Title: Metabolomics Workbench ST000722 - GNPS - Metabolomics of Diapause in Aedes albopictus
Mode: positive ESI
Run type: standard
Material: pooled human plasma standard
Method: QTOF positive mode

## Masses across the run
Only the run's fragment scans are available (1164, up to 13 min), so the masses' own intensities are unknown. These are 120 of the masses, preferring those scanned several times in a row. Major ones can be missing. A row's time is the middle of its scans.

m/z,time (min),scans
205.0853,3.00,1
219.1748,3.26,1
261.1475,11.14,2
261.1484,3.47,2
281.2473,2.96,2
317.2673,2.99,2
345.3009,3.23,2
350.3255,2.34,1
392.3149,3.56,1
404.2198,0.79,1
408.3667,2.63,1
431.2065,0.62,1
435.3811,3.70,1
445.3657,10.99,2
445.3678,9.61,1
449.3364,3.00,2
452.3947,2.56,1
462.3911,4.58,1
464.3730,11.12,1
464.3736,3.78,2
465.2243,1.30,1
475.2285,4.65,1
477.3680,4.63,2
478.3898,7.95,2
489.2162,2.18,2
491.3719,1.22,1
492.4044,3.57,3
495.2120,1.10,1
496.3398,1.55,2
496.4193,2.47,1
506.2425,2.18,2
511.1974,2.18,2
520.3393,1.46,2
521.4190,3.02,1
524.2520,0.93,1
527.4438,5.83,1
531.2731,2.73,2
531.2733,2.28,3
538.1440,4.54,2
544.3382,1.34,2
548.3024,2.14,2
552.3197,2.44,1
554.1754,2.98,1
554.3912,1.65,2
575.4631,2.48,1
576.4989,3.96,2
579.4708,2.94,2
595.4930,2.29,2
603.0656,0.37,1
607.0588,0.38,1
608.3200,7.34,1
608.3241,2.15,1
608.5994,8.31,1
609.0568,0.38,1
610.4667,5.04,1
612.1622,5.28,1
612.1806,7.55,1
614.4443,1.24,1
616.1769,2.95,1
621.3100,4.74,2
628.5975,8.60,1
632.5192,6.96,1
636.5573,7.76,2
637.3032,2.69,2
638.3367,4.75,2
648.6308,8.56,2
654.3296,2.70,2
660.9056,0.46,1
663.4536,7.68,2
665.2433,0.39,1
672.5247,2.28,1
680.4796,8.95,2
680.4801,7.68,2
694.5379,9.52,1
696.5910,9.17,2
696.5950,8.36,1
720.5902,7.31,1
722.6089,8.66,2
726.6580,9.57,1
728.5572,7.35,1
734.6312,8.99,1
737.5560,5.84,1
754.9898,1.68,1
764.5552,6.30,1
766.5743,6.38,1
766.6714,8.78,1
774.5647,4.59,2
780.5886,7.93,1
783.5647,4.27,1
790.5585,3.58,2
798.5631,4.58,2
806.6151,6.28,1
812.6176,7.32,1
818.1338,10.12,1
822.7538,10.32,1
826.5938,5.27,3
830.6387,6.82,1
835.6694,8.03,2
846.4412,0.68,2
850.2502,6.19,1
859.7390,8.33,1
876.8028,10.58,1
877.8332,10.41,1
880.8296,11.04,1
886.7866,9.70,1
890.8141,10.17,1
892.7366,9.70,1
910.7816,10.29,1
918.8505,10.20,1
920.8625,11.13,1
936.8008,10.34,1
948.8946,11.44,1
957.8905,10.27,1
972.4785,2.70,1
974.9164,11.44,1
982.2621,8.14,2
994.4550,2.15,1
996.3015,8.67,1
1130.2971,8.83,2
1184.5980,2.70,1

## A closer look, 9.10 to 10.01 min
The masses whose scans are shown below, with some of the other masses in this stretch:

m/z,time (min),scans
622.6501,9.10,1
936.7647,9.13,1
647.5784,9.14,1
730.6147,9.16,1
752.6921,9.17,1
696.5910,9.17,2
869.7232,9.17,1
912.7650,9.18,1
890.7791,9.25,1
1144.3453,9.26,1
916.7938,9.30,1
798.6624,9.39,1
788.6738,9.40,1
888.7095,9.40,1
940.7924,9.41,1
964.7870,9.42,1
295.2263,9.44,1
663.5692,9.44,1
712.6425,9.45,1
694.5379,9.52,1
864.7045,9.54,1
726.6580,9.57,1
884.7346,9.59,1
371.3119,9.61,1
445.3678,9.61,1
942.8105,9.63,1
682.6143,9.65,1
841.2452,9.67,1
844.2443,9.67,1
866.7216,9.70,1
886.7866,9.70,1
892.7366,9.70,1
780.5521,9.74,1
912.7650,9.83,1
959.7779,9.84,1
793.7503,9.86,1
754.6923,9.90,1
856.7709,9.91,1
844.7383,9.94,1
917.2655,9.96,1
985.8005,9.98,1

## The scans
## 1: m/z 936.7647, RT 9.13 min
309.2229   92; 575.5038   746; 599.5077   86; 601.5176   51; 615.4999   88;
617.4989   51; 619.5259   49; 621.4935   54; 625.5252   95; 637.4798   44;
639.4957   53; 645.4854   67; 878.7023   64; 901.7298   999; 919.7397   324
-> Tentative composition C59H102NO7+.
Assigned peaks: 919.7397 = C59H99O7+ loss of NH3 | 901.7298 = C59H97O6+ loss of H2O + NH3 | 639.4957 = C41H67O5+ | 637.4798 = C41H65O5+ | 615.4999 = C39H67O5+ | 601.5176 = C39H69O4+ | 575.5038 = C37H67O4+

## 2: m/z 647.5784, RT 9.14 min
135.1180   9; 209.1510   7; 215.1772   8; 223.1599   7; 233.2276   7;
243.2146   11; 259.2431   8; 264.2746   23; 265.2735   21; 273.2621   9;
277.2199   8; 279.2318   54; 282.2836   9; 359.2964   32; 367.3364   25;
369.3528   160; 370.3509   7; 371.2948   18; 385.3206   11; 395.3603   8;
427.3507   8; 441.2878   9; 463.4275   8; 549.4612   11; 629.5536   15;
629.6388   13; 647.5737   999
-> Ranked ion formulas (unconfirmed): C45H75O2+ 0.15. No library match.

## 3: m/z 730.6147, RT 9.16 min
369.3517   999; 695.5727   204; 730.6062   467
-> Likely the lipid CE 22:6;O (C49H76O3, [M+NH4]+).
Assigned peaks: 730.6062 = C49H80NO3+ (precursor) | 695.5727 = C49H75O2+ loss of H2O + NH3 | 369.3517 = C27H45+

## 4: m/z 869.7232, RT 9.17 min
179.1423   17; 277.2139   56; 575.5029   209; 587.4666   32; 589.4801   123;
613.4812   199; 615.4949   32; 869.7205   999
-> Tentative composition C55H97O7+.
Assigned peaks: 869.7205 = C55H97O7+ (precursor) | 615.4949 = C39H67O5+ | 613.4812 = C39H65O5+ | 589.4801 = C37H65O5+ | 587.4666 = C37H63O5+ | 575.5029 = C37H67O4+ | 179.1423 = C12H19O+

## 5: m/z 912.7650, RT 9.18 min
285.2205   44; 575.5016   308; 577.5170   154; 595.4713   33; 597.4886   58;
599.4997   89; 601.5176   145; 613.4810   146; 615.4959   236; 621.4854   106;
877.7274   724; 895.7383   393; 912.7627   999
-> Tentative composition C57H102NO7+.
Assigned peaks: 912.7627 = C57H102NO7+ (precursor) | 895.7383 = C57H99O7+ loss of NH3 | 877.7274 = C57H97O6+ loss of H2O + NH3 | 615.4959 = C39H67O5+ | 613.4810 = C39H65O5+ | 601.5176 = C39H69O4+ | 597.4886 = C39H65O4+ | 595.4713 = C39H63O4+ | 577.5170 = C37H69O4+ | 575.5016 = C37H67O4+ | 285.2205 = C20H29O+

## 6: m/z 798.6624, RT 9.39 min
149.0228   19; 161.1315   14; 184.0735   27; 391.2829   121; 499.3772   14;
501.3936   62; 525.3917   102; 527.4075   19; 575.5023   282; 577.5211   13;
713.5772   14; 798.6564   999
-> Tentative composition C50H88NO6+.
Assigned peaks: 798.6564 = C50H88NO6+ (precursor) | 575.5023 = C37H67O4+ | 527.4075 = C34H55O4+ | 525.3917 = C34H53O4+ | 501.3936 = C32H53O4+ | 499.3772 = C32H51O4+ | 391.2829 = C24H39O4+ | 161.1315 = C12H17+ | 149.0228 = C8H5O3+

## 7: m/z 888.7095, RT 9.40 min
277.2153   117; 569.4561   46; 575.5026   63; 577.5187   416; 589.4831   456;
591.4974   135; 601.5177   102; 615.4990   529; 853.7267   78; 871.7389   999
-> Ion formula C57H94NO6+; adduct and structure open. Class: Glycerolipids.
Assigned peaks: 615.4990 = C39H67O5+ | 601.5177 = C39H69O4+ | 591.4974 = C37H67O5+ | 589.4831 = C37H65O5+ | 577.5187 = C37H69O4+ | 575.5026 = C37H67O4+ | 569.4561 = C37H61O4+ | 277.2153 = C18H29O2+

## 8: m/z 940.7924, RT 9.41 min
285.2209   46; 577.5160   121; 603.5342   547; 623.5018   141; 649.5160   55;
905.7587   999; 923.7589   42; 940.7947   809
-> Tentative composition C59H106NO7+.
Assigned peaks: 940.7947 = C59H106NO7+ (precursor) | 905.7587 = C59H101O6+ loss of H2O + NH3 | 623.5018 = C41H67O4+ | 603.5342 = C39H71O4+ | 577.5160 = C37H69O4+ | 285.2209 = C20H29O+

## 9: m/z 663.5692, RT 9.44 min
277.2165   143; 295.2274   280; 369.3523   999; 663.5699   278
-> Likely formula C45H74O3 ([M+H]+, ion C45H75O3+). Class: Steroids and steroid derivatives.
Assigned peaks: 663.5699 = C45H75O3+ (precursor) | 369.3523 = C27H45+ | 295.2274 = C18H31O3+ | 277.2165 = C18H29O2+
Possible structures for C45H74O3 [M+H]+ (probability): CCCCCc1oc(CCCCCCC(=O)OC2CCC3(C)C(=CCC4C3CCC3(C)C(C(C)CCCC(C)C)CCC43)C2)c(C)c1C 14% | none of these 86%

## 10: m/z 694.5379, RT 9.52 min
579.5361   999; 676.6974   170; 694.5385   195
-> Tentative composition C37H77NO8P+. This ion alone may not settle the call.

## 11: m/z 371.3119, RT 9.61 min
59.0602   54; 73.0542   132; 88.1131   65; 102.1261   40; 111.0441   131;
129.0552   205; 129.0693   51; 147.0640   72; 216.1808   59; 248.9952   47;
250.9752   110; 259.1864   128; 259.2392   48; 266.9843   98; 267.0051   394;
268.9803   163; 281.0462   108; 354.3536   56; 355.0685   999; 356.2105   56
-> Fragments with one fitting formula: 129.0693 C10H9+, 129.0552 C6H9O3+, 111.0441 C6H7O2+, 59.0602 C2H7N2+. No formula scored well. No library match.

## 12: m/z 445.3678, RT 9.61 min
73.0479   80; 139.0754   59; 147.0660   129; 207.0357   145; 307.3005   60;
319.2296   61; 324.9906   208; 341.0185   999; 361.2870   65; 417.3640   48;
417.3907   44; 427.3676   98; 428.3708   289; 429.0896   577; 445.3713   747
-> Reads as siloxane background ion.

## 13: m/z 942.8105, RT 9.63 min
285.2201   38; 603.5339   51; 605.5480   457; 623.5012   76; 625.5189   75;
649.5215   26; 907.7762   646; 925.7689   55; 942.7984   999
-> Tentative composition C59H108NO7+.
Assigned peaks: 907.7762 = C59H103O6+ loss of H2O + NH3 | 625.5189 = C41H69O4+ | 605.5480 = C39H73O4+ | 603.5339 = C39H71O4+ | 285.2201 = C20H29O+

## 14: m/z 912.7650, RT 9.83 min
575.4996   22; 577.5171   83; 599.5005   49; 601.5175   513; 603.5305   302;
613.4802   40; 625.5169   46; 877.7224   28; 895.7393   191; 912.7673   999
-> Tentative composition C57H102NO7+.
Assigned peaks: 912.7673 = C57H102NO7+ (precursor) | 895.7393 = C57H99O7+ loss of NH3 | 625.5169 = C41H69O4+ | 613.4802 = C39H65O5+ | 601.5175 = C39H69O4+ | 599.5005 = C39H67O4+ | 577.5171 = C37H69O4+

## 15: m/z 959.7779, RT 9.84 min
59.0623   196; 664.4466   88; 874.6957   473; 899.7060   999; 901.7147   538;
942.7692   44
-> Tentative composition C61H103N2O6+. This ion alone may not settle the call.

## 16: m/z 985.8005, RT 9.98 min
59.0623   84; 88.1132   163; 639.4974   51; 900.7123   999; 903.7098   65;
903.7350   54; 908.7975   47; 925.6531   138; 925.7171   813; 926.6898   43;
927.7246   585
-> Tentative composition C63H105N2O6+. This ion alone may not settle the call.

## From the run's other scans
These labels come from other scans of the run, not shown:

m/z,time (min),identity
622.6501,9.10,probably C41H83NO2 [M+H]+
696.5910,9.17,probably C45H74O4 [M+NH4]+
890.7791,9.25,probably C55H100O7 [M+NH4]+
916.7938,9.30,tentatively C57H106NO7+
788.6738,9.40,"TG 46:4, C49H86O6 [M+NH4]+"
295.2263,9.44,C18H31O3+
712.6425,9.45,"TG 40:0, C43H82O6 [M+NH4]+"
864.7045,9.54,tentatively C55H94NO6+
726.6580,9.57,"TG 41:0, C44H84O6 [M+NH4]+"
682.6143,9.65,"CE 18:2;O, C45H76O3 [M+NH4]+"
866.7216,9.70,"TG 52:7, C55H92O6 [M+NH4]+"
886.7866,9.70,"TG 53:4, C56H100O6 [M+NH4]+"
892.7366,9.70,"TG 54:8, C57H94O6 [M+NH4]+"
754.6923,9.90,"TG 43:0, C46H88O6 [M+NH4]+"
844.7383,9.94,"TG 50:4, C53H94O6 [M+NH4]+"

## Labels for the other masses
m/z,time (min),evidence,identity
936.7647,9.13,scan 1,tentatively C59H102NO7+
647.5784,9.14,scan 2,not assigned
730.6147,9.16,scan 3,"likely CE 22:6;O, C49H76O3 [M+NH4]+"
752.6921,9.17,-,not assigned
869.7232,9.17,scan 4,tentatively C55H97O7+
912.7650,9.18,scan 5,tentatively C57H102NO7+
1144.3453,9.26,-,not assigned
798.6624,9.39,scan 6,tentatively C50H88NO6+
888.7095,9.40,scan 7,C57H94NO6+
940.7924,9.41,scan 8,tentatively C59H106NO7+
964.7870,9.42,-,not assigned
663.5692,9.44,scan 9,probably C45H74O3 [M+H]+
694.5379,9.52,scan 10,tentatively C37H77NO8P+
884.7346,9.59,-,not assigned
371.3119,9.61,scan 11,not assigned
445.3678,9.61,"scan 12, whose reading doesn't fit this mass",not assigned
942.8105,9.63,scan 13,tentatively C59H108NO7+
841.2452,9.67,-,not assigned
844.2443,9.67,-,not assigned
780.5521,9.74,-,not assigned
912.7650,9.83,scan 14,tentatively C57H102NO7+
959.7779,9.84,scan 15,tentatively C61H103N2O6+
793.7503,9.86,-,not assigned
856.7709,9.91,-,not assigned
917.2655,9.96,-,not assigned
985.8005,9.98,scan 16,tentatively C63H105N2O6+